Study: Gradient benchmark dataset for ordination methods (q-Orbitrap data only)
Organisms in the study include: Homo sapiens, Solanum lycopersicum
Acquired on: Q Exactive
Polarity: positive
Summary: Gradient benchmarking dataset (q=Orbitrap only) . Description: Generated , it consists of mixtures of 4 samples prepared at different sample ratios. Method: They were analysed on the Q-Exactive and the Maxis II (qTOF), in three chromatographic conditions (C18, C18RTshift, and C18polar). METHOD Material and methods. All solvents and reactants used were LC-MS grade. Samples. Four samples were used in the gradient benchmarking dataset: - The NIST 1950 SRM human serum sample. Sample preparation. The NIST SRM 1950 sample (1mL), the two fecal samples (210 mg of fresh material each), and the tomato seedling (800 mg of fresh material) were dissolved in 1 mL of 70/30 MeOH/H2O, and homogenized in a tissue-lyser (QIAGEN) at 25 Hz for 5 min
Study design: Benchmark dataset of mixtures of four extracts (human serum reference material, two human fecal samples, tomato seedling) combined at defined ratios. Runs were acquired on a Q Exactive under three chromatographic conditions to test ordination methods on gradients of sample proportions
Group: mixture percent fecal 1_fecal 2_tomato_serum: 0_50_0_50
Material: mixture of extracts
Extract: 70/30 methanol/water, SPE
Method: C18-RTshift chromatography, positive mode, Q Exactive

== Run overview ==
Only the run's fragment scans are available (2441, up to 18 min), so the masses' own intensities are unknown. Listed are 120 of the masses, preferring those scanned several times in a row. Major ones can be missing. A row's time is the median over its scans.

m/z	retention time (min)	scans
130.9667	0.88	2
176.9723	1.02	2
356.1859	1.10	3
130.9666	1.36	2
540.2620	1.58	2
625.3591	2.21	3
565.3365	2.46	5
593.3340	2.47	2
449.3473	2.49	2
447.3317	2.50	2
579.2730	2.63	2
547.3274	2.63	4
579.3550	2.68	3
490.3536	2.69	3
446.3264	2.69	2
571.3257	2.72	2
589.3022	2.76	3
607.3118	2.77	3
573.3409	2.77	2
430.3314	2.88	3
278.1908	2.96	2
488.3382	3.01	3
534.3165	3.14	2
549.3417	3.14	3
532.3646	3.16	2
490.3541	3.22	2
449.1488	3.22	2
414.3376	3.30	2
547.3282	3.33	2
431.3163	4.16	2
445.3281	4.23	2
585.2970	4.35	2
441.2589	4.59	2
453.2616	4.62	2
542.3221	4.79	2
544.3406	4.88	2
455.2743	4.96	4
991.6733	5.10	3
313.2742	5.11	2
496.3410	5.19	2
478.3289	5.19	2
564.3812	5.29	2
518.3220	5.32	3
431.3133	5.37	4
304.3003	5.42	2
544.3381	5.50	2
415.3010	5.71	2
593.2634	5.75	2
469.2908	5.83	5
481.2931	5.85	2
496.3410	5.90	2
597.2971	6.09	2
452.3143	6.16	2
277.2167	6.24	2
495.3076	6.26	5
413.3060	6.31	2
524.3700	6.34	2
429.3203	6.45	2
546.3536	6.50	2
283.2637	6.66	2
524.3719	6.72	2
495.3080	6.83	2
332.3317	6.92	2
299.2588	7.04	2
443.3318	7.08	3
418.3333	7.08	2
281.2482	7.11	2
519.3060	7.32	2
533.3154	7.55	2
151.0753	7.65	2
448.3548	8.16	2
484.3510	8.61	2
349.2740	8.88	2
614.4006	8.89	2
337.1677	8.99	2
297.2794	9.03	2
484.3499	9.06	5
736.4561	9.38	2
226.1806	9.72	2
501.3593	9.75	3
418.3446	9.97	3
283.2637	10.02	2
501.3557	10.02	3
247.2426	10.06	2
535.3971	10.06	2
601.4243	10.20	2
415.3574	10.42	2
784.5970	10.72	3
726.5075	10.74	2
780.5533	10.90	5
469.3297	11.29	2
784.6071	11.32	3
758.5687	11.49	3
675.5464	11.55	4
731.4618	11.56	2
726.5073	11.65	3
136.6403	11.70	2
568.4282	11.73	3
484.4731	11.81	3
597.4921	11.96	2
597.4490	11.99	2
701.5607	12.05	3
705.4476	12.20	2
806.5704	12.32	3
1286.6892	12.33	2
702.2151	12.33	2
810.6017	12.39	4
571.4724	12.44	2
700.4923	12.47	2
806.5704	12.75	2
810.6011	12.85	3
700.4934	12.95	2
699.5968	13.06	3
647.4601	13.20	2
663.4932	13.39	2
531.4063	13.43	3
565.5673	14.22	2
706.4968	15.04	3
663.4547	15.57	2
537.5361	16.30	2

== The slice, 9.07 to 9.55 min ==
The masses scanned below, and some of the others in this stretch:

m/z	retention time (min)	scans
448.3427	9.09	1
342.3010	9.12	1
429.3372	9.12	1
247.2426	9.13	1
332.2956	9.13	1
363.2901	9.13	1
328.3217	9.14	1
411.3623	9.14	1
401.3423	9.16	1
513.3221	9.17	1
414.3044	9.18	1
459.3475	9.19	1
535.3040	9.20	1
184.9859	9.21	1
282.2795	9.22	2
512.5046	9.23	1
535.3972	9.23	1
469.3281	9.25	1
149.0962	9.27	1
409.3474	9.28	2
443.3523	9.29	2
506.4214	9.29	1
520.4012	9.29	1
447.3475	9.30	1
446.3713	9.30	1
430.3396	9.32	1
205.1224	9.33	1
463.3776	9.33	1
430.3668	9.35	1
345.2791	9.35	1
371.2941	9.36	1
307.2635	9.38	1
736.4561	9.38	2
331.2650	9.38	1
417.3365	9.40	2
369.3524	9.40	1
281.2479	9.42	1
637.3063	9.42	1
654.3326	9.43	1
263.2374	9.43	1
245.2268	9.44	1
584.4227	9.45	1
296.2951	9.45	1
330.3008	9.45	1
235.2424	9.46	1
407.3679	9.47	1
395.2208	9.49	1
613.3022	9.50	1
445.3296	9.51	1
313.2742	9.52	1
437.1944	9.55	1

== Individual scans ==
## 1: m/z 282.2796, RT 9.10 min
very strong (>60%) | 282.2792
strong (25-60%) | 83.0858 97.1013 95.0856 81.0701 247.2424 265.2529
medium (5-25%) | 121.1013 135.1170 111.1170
[M+H]+ of FA 18:1 amide, C18H35NO; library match, given at the level the spectrum supports. (fatty acid amide).
Assigned peaks: 81.0701 = C6H9+ | 83.0858 = C6H11+ | 95.0856 = C7H11+ | 97.1013 = C7H13+ | 111.1170 = C8H15+ | 135.1170 = C10H15+ | 247.2424 = C18H31+ | 265.2529 = C18H33O+ | 282.2792 = precursor

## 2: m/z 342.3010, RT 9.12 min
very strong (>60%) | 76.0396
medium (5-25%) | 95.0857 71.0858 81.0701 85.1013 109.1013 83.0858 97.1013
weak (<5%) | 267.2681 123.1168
Level 3: C20H39NO3 | [M+H]+ | N-Stearoylglycine or isomer | CCCCCCCCCCCCCCCCCC(=O)NCC(=O)O Chain isomers are possible. Belongs to Organic acids and derivatives / Carboxylic acids and derivatives.
Assigned peaks: 71.0858 = C5H11+ | 76.0396 = C2H6NO2+ | 81.0701 = C6H9+ | 83.0858 = C6H11+ | 85.1013 = C6H13+ | 95.0857 = C7H11+ | 97.1013 = C7H13+ | 109.1013 = C8H13+ | 123.1168 = C9H15+ | 267.2681 = C18H35O+

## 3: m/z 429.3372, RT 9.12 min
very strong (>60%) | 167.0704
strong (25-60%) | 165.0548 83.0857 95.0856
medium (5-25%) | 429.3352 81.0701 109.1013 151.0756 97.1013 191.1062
Composition C28H45O3+; not identified further. Likely class: Prenol lipids.
Assigned peaks: 81.0701 = C6H9+ | 83.0857 = C6H11+ | 95.0856 = C7H11+ | 97.1013 = C7H13+ | 109.1013 = C8H13+ | 151.0756 = C9H11O2+ | 165.0548 = C9H9O3+ | 167.0704 = C9H11O3+ | 191.1062 = C12H15O2+ | 429.3352 = precursor

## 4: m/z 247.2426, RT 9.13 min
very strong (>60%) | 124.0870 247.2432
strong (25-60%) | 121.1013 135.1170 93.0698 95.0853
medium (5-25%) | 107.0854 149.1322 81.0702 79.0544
Composition C18H31+; not identified further. May be an in-source fragment.
Assigned peaks: 79.0544 = C6H7+ | 81.0702 = C6H9+ | 93.0698 = C7H9+ | 95.0853 = C7H11+ | 107.0854 = C8H11+ | 135.1170 = C10H15+ | 149.1322 = C11H17+ | 247.2432 = precursor

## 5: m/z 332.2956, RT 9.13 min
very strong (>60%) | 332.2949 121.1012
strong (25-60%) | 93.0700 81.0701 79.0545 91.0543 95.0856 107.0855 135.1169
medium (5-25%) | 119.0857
A weak lead: FA 18:4 amide of isobutylamine, C22H37NO, [M+H]+.
Assigned peaks: 79.0545 = C6H7+ | 81.0701 = C6H9+ | 91.0543 = C7H7+ | 93.0700 = C7H9+ | 95.0856 = C7H11+ | 107.0855 = C8H11+ | 119.0857 = C9H11+ | 135.1169 = C10H15+ | 332.2949 = precursor

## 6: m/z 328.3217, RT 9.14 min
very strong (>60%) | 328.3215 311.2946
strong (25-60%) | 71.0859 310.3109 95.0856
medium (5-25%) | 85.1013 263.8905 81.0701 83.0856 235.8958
NAE 18:0, CCCCCCCCCCCCCCCCCC(=O)NCCO or a close isomer (C20H41NO2, [M+H]+). Likely class: Organonitrogen compounds.
Assigned peaks: 71.0859 = C5H11+ | 81.0701 = C6H9+ | 83.0856 = C6H11+ | 85.1013 = C6H13+ | 95.0856 = C7H11+ | 310.3109 = C20H40NO+ | 311.2946 = C20H39O2+ | 328.3215 = precursor
Possible structures for C20H41NO2 [M+H]+ (probability): NAE 18:0, CCCCCCCCCCCCCCCCCC(=O)NCCO 0.45 | none of these 0.55

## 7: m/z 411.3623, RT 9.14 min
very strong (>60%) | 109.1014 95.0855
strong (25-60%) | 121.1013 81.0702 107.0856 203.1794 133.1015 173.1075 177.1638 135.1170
Composition C29H47O+; not identified further.
Assigned peaks: 81.0702 = C6H9+ | 95.0855 = C7H11+ | 107.0856 = C8H11+ | 109.1014 = C8H13+ | 133.1015 = C10H13+ | 135.1170 = C10H15+ | 177.1638 = C13H21+ | 203.1794 = C15H23+

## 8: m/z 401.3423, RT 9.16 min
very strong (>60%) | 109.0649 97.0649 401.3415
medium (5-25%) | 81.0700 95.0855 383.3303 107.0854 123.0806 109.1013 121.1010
Composition C27H45O2+; not identified further. Likely class: Steroids and steroid derivatives.
Assigned peaks: 81.0700 = C6H9+ | 95.0855 = C7H11+ | 97.0649 = C6H9O+ | 107.0854 = C8H11+ | 109.0649 = C7H9O+ | 109.1013 = C8H13+ | 123.0806 = C8H11O+ | 383.3303 = C27H43O+ | 401.3415 = precursor

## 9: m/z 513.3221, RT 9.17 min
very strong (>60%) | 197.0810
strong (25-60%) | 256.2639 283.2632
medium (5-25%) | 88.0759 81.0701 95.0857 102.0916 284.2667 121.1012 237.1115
Tentative composition C31H45O6+. This ion alone may not settle the call.
Assigned peaks: 81.0701 = C6H9+ | 95.0857 = C7H11+ | 197.0810 = C10H13O4+ | 237.1115 = C13H17O4+ | 283.2632 = C18H35O2+

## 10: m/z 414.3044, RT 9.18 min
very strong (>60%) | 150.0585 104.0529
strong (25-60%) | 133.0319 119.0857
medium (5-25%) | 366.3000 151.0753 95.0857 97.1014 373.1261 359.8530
Probably FA 18:1 amide of methionine, C23H43NO3S, as [M+H]+.
Assigned peaks: 95.0857 = C7H11+ | 97.1014 = C7H13+ | 104.0529 = C4H10NS+ | 119.0857 = C9H11+ | 133.0319 = C5H9O2S+ | 150.0585 = C5H12NO2S+ | 151.0753 = C9H11O2+ | 366.3000 = C22H40NO3+

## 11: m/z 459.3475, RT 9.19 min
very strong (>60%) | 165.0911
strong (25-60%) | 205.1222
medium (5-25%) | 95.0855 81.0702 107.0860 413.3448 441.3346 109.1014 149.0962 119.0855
Composition C29H47O4+; not identified further. Likely class: Prenol lipids.
Assigned peaks: 81.0702 = C6H9+ | 95.0855 = C7H11+ | 107.0860 = C8H11+ | 109.1014 = C8H13+ | 119.0855 = C9H11+ | 149.0962 = C10H13O+ | 165.0911 = C10H13O2+ | 205.1222 = C13H17O2+

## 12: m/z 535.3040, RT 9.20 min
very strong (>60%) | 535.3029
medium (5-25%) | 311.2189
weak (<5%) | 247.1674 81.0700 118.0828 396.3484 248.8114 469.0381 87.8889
Tentative composition C31H44NaO6+. This scan alone may not settle the call.
Assigned peaks: 81.0700 = C6H9+ | 247.1674 = C14H24NaO2+ | 311.2189 = C16H32NaO4+ | 535.3029 = precursor

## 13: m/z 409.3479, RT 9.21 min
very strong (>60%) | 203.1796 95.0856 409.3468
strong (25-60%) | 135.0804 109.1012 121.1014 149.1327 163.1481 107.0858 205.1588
Composition C29H45O+; not identified further.
Assigned peaks: 95.0856 = C7H11+ | 107.0858 = C8H11+ | 109.1012 = C8H13+ | 135.0804 = C9H11O+ | 149.1327 = C11H17+ | 163.1481 = C12H19+ | 203.1796 = C15H23+ | 205.1588 = C14H21O+ | 409.3468 = precursor

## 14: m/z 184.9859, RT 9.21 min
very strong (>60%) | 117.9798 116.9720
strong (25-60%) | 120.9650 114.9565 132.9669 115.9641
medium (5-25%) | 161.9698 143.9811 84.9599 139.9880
Likely inorganic or metal-containing ion.

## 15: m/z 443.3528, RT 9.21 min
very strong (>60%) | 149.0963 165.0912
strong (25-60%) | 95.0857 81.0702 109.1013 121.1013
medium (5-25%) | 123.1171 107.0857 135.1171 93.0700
Level 3: related to the [M+H]+ ion of 11-oxo-alpha-amyrin, CC1CCC2(C)CCC3(C)C(=CC(=O)C4C5(C)CCC(O)C(C)(C)C5CCC43C)C2C1C, with +O -CH2 (+1.9793 Da). Ion C29H47O3+, neutral C29H46O3. Treat the relationship as a lead only.
Assigned peaks: 81.0702 = C6H9+ | 93.0700 = C7H9+ | 95.0857 = C7H11+ | 107.0857 = C8H11+ | 109.1013 = C8H13+ | 123.1171 = C9H15+ | 135.1171 = C10H15+ | 149.0963 = C10H13O+ | 165.0912 = C10H13O2+

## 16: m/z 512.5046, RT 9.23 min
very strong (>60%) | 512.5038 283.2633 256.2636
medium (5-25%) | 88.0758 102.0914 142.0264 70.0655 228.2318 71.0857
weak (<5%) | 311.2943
Composition C32H66NO3+; not identified further.
Assigned peaks: 70.0655 = C4H8N+ | 71.0857 = C5H11+ | 88.0758 = C4H10NO+ | 102.0914 = C5H12NO+ | 228.2318 = C14H30NO+ | 256.2636 = C16H34NO+ | 283.2633 = C18H35O2+ | 311.2943 = C20H39O2+ | 512.5038 = precursor

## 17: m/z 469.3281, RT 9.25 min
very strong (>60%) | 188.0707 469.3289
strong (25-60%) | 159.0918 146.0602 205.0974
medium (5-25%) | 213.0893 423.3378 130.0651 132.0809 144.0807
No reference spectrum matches. No formula scored well. Fragments with one fitting formula: 159.0918 C10H11N2+, 144.0807 C10H10N+, 132.0809 C9H10N+, 130.0651 C9H8N+.

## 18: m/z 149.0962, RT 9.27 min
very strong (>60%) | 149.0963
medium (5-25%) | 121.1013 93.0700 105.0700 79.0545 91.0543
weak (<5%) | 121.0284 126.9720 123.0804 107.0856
Composition C10H13O+; not identified further. May be an in-source fragment.
Assigned peaks: 79.0545 = C6H7+ | 91.0543 = C7H7+ | 93.0700 = C7H9+ | 105.0700 = C8H9+ | 107.0856 = C8H11+ | 123.0804 = C8H11O+ | 149.0963 = precursor

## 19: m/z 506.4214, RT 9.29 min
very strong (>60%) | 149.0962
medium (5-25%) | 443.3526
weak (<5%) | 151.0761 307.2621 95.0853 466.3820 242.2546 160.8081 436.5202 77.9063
Composition C31H56NO4+; not identified further.
Assigned peaks: 149.0962 = C10H13O+ | 151.0761 = C9H11O2+ | 443.3526 = C29H47O3+
Possible structures for C31H52O4 [M+NH4]+ (probability): CC(=O)OC1Cc2c(C)c(O)c(C)c(C)c2OC1(C)CCCC(C)CCCC(C)CCCC(C)C 0.11 | none of these 0.89

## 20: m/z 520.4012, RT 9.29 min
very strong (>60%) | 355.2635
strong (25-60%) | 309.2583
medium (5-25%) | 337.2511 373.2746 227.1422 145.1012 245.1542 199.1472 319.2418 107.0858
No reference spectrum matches. No formula scored well. Fragments with one fitting formula: 145.1012 C11H13+, 107.0858 C8H11+.

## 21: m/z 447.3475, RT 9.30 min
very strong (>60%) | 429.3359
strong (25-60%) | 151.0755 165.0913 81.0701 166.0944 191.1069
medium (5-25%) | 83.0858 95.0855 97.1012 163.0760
Composition C28H47O4+; not identified further. Likely class: Prenol lipids.
Assigned peaks: 81.0701 = C6H9+ | 83.0858 = C6H11+ | 95.0855 = C7H11+ | 97.1012 = C7H13+ | 151.0755 = C9H11O2+ | 163.0760 = C10H11O2+ | 165.0913 = C10H13O2+ | 191.1069 = C12H15O2+ | 429.3359 = C28H45O3+

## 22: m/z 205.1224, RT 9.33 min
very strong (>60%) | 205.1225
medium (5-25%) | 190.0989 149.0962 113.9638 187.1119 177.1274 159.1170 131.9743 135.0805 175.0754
Ion C13H17O2+, likely [M+H]+ of C13H16O2; structure open.
Assigned peaks: 135.0805 = C9H11O+ | 149.0962 = C10H13O+ | 159.1170 = C12H15+ | 175.0754 = C11H11O2+ | 177.1274 = C12H17O+ | 187.1119 = C13H15O+ | 190.0989 = C12H14O2+• | 205.1225 = precursor
Possible structures for C13H16O2 [M+H]+ (probability): 2,5,7,8-tetramethyl-2H-chromen-6-ol, Cc1c(C)c2c(c(C)c1O)C=CC(C)O2 0.27 | 2,2,3,5,6-pentamethyl-1-benzofuran-4-one, CC1=C(C)C(=O)C2=C(C)C(C)(C)OC2=C1 0.04 | none of these 0.69

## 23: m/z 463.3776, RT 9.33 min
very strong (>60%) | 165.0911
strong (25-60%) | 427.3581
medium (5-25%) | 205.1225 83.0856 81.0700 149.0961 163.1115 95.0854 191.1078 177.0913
Ion C29H51O4+, likely [M+H]+ of C29H50O4; structure open. Likely class: Prenol lipids.
Assigned peaks: 81.0700 = C6H9+ | 83.0856 = C6H11+ | 95.0854 = C7H11+ | 149.0961 = C10H13O+ | 163.1115 = C11H15O+ | 165.0911 = C10H13O2+ | 177.0913 = C11H13O2+ | 191.1078 = C12H15O2+ | 205.1225 = C13H17O2+ | 427.3581 = C29H47O2+
Possible structures for C29H50O4 [M+H]+ (probability): Cc1c(C)c2c(c(C)c1O)CCC(C)(CCCC(C)CCCC(C)(O)CCCC(C)(C)O)O2 0.24 | Cc1c(C)c2c(c(C)c1O)CCC(C)(CCCC(C)CC(O)CC(C)CCCC(C)(C)O)O2 0.09 | none of these 0.67

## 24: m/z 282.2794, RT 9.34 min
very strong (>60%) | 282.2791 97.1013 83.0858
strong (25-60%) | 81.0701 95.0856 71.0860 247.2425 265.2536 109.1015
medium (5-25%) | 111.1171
[M+H]+ of C18H35NO. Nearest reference: FA 18:1 amide; the fit is partial. Class: fatty acid amide.
Assigned peaks: 71.0860 = C5H11+ | 81.0701 = C6H9+ | 83.0858 = C6H11+ | 95.0856 = C7H11+ | 97.1013 = C7H13+ | 109.1015 = C8H13+ | 111.1171 = C8H15+ | 247.2425 = C18H31+ | 265.2536 = C18H33O+ | 282.2791 = precursor

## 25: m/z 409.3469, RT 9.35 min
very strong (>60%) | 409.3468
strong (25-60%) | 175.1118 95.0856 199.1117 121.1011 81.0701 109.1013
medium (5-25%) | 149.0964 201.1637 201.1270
Tentative composition C29H45O+.
Assigned peaks: 81.0701 = C6H9+ | 95.0856 = C7H11+ | 109.1013 = C8H13+ | 149.0964 = C10H13O+ | 175.1118 = C12H15O+ | 199.1117 = C14H15O+ | 201.1270 = C14H17O+ | 201.1637 = C15H21+ | 409.3468 = precursor

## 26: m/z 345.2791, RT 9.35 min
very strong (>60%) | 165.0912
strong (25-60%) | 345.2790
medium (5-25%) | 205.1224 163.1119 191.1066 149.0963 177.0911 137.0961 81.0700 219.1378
Tentative composition C23H37O2+.
Assigned peaks: 81.0700 = C6H9+ | 137.0961 = C9H13O+ | 149.0963 = C10H13O+ | 163.1119 = C11H15O+ | 165.0912 = C10H13O2+ | 177.0911 = C11H13O2+ | 191.1066 = C12H15O2+ | 205.1224 = C13H17O2+ | 219.1378 = C14H19O2+ | 345.2790 = precursor
Possible structures (probability): 2-dec-2-enyl-2,5,7,8-tetramethyl-3,4-dihydrochromen-6-ol, CCCCCCCC=CCC1(C)CCc2c(C)c(O)c(C)c(C)c2O1 as [M+H]+ 0.18 | Cc1c(C)c2c(c(C)c1O)CCC(C)(CCCCCCCCCCO)O2 as [M+H-H2O]+ 0.10 | Cc1c(O)c(O)c(C)c2c1CCC(C)(CCCC(C)CCCC(C)C)O2 as [M+H-H2O]+ 0.07 | none of these 0.65

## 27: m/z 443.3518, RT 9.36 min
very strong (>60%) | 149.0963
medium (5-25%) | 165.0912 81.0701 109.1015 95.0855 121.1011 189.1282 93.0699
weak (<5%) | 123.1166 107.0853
Composition C29H47O3+; not identified further. Likely class: Prenol lipids.
Assigned peaks: 81.0701 = C6H9+ | 93.0699 = C7H9+ | 95.0855 = C7H11+ | 109.1015 = C8H13+ | 123.1166 = C9H15+ | 149.0963 = C10H13O+ | 165.0912 = C10H13O2+ | 189.1282 = C13H17O+

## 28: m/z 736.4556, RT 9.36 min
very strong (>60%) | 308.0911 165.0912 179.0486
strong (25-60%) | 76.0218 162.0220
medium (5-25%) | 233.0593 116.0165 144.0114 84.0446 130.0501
Composition C39H66N3O8S+; not identified further.
Assigned peaks: 76.0218 = C2H6NS+ | 84.0446 = C4H6NO+ | 116.0165 = C4H6NOS+ | 130.0501 = C5H8NO3+ | 144.0114 = C5H6NO2S+ | 162.0220 = C5H8NO3S+ | 165.0912 = C10H13O2+

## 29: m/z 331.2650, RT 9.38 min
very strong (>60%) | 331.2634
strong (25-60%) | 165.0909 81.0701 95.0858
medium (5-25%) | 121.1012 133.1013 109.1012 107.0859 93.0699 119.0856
Ion C22H35O2+; neutral C22H34O2, RDBE 6; structure open.
Assigned peaks: 81.0701 = C6H9+ | 93.0699 = C7H9+ | 95.0858 = C7H11+ | 107.0859 = C8H11+ | 109.1012 = C8H13+ | 119.0856 = C9H11+ | 133.1013 = C10H13+ | 165.0909 = C10H13O2+ | 331.2634 = precursor

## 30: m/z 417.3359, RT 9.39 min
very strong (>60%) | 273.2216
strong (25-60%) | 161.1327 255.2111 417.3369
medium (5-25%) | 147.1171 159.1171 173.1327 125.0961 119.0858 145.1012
C27H44O3, seen as [M+H]+. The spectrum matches Tigogenin, CC1CCC2(OC1)OC1CC3C4CCC5CC(O)CCC5(C)C4CCC3(C)C1C2C (MSI level 2). Regioisomers cannot be ruled out by MS2. Compound class: Lipids and lipid-like molecules / Prenol lipids.
Assigned peaks: 119.0858 = C9H11+ | 125.0961 = C8H13O+ | 145.1012 = C11H13+ | 147.1171 = C11H15+ | 159.1171 = C12H15+ | 161.1327 = C12H17+ | 173.1327 = C13H17+ | 255.2111 = C19H27+ | 273.2216 = C19H29O+ | 417.3369 = precursor

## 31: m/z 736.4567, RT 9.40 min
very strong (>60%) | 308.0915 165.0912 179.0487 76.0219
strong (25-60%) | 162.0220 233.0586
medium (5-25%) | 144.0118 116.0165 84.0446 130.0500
Composition C39H66N3O8S+; not identified further.
Assigned peaks: 76.0219 = C2H6NS+ | 84.0446 = C4H6NO+ | 116.0165 = C4H6NOS+ | 130.0500 = C5H8NO3+ | 144.0118 = C5H6NO2S+ | 162.0220 = C5H8NO3S+ | 165.0912 = C10H13O2+

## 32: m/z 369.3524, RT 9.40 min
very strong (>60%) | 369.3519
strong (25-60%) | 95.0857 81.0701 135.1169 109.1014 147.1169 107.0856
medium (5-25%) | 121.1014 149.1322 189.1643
Composition C27H45+; not identified further. Likely class: Steroids and steroid derivatives.
Assigned peaks: 81.0701 = C6H9+ | 95.0857 = C7H11+ | 107.0856 = C8H11+ | 109.1014 = C8H13+ | 135.1169 = C10H15+ | 147.1169 = C11H15+ | 149.1322 = C11H17+ | 189.1643 = C14H21+ | 369.3519 = precursor

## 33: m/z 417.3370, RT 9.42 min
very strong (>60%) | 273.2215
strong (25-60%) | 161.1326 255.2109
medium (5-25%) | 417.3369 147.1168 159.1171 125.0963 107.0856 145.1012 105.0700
Neutral formula C27H44O3 ([M+H]+); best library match Tigogenin, SMILES CC1CCC2(OC1)OC1CC3C4CCC5CC(O)CCC5(C)C4CCC3(C)C1C2C. No standard was run, so an isomer is possible. Belongs to Lipids and lipid-like molecules > Prenol lipids.
Assigned peaks: 105.0700 = C8H9+ | 107.0856 = C8H11+ | 125.0963 = C8H13O+ | 145.1012 = C11H13+ | 147.1168 = C11H15+ | 159.1171 = C12H15+ | 161.1326 = C12H17+ | 255.2109 = C19H27+ | 273.2215 = C19H29O+ | 417.3369 = precursor

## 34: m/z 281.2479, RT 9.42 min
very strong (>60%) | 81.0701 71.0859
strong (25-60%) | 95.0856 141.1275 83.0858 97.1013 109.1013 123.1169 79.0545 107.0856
Composition C18H33O2+; not identified further. Likely class: Fatty Acyls.
Assigned peaks: 71.0859 = C5H11+ | 79.0545 = C6H7+ | 81.0701 = C6H9+ | 83.0858 = C6H11+ | 95.0856 = C7H11+ | 97.1013 = C7H13+ | 107.0856 = C8H11+ | 109.1013 = C8H13+ | 123.1169 = C9H15+ | 141.1275 = C9H17O+

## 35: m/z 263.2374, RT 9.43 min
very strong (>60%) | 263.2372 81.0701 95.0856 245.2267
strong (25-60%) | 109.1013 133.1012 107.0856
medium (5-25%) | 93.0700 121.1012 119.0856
Composition C18H31O+; not identified further. Likely class: Fatty Acyls.
Assigned peaks: 81.0701 = C6H9+ | 93.0700 = C7H9+ | 95.0856 = C7H11+ | 107.0856 = C8H11+ | 109.1013 = C8H13+ | 119.0856 = C9H11+ | 133.1012 = C10H13+ | 245.2267 = C18H29+ | 263.2372 = precursor

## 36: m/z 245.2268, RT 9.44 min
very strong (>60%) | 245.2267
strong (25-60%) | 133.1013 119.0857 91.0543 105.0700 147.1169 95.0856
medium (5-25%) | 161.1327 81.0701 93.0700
Composition C18H29+; not identified further.
Assigned peaks: 81.0701 = C6H9+ | 91.0543 = C7H7+ | 93.0700 = C7H9+ | 95.0856 = C7H11+ | 105.0700 = C8H9+ | 119.0857 = C9H11+ | 133.1013 = C10H13+ | 147.1169 = C11H15+ | 161.1327 = C12H17+ | 245.2267 = precursor

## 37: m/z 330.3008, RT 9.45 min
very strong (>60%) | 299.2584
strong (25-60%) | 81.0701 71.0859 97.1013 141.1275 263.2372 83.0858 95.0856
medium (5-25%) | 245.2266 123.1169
Composition C19H40NO3+; not identified further. Likely class: Fatty Acyls.
Assigned peaks: 71.0859 = C5H11+ | 81.0701 = C6H9+ | 83.0858 = C6H11+ | 95.0856 = C7H11+ | 97.1013 = C7H13+ | 123.1169 = C9H15+ | 141.1275 = C9H17O+ | 245.2266 = C18H29+ | 263.2372 = C18H31O+ | 299.2584 = C18H35O3+

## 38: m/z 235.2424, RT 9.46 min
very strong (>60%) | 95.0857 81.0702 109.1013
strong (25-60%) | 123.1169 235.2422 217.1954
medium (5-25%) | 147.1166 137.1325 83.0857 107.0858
Composition C17H31+; not identified further. Likely class: Unsaturated hydrocarbons.
Assigned peaks: 81.0702 = C6H9+ | 83.0857 = C6H11+ | 95.0857 = C7H11+ | 107.0858 = C8H11+ | 109.1013 = C8H13+ | 123.1169 = C9H15+ | 137.1325 = C10H17+ | 235.2422 = precursor

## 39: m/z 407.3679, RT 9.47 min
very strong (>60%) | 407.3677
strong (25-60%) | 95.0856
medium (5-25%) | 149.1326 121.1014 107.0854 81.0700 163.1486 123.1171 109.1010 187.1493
Composition C30H47+; not identified further.
Assigned peaks: 81.0700 = C6H9+ | 95.0856 = C7H11+ | 107.0854 = C8H11+ | 109.1010 = C8H13+ | 123.1171 = C9H15+ | 149.1326 = C11H17+ | 163.1486 = C12H19+ | 187.1493 = C14H19+ | 407.3677 = precursor

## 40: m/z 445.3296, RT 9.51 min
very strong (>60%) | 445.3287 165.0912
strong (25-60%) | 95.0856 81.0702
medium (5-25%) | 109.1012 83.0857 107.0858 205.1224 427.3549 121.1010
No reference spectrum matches. Candidate ion formulas, none certain: C26H46NaO4+, score 0.09. Fragments with one fitting formula: 165.0912 C10H13O2+, 109.1012 C8H13+, 107.0858 C8H11+, 95.0856 C7H11+, 83.0857 C6H11+, 81.0702 C6H9+.

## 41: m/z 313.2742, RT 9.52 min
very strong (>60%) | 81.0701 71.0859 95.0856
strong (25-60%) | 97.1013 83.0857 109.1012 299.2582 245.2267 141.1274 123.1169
Composition C19H37O3+; not identified further. Likely class: Fatty Acyls.
Assigned peaks: 71.0859 = C5H11+ | 81.0701 = C6H9+ | 83.0857 = C6H11+ | 95.0856 = C7H11+ | 97.1013 = C7H13+ | 109.1012 = C8H13+ | 123.1169 = C9H15+ | 141.1274 = C9H17O+ | 245.2267 = C18H29+ | 299.2582 = C18H35O3+

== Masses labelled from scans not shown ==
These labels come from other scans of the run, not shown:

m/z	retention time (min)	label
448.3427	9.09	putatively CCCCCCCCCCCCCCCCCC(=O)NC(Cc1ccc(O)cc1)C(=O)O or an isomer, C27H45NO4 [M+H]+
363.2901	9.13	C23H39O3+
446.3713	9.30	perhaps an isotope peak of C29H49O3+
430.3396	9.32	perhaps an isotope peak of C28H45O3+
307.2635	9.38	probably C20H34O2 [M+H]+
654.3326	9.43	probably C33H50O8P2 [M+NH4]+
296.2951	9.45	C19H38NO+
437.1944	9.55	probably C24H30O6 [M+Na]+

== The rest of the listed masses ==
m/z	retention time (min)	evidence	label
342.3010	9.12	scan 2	tentatively N-Stearoylglycine or an isomer, C20H39NO3 [M+H]+
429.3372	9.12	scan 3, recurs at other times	C28H45O3+ (perhaps background, or a peak's tail)
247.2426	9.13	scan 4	C18H31+
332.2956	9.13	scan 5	tentatively FA 18:4 amide of isobutylamine, C22H37NO [M+H]+
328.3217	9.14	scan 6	NAE 18:0 or an isomer, C20H41NO2 [M+H]+
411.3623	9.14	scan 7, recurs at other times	C29H47O+ (perhaps background, or a peak's tail)
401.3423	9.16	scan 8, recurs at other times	C27H45O2+ (perhaps background, or a peak's tail)
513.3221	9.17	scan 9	tentatively C31H45O6+
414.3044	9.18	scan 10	likely FA 18:1 amide of methionine, C23H43NO3S [M+H]+
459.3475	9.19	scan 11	C29H47O4+
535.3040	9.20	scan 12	tentatively C31H44NaO6+
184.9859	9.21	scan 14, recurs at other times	probably an inorganic or metal-containing ion (perhaps background, or a peak's tail)
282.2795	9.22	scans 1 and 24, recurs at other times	putatively FA 18:1 amide, C18H35NO [M+H]+, usually a lab contaminant (perhaps background, or a peak's tail)
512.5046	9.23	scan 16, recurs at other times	C32H66NO3+ (perhaps background, or a peak's tail)
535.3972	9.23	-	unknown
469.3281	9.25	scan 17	unknown
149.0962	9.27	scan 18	C10H13O+
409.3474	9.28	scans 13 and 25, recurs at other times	C29H45O+ (perhaps background, or a peak's tail)
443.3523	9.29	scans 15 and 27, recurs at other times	probably C29H46O3 [M+H]+ (perhaps background, or a peak's tail)
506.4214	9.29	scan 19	C31H56NO4+
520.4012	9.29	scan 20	unknown
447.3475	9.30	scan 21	C28H47O4+
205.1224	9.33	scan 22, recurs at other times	probably C13H16O2 [M+H]+ (perhaps background, or a peak's tail)
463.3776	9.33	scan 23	probably C29H50O4 [M+H]+
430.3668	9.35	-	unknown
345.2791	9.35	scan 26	tentatively C23H37O2+
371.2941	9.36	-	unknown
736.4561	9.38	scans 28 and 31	C39H66N3O8S+
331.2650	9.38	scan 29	C22H35O2+
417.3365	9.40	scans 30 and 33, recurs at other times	putatively Tigogenin, C27H44O3 [M+H]+ (perhaps background, or a peak's tail)
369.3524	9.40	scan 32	C27H45+
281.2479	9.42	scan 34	C18H33O2+
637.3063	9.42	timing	probably [M+H]+ of the molecule that gives 654.3326 (C33H50O8P2)
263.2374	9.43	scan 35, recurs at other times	C18H31O+ (perhaps background, or a peak's tail)
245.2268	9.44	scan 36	C18H29+
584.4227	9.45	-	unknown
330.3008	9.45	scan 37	C19H40NO3+
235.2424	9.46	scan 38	C17H31+
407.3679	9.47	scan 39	C30H47+
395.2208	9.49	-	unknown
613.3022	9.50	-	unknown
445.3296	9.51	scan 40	unknown
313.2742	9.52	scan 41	C19H37O3+

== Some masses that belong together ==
- At 9.43 min, 2 masses probably come from one molecule, C33H50O8P2: 654.3326 [M+NH4]+ and 637.3063 [M+H]+.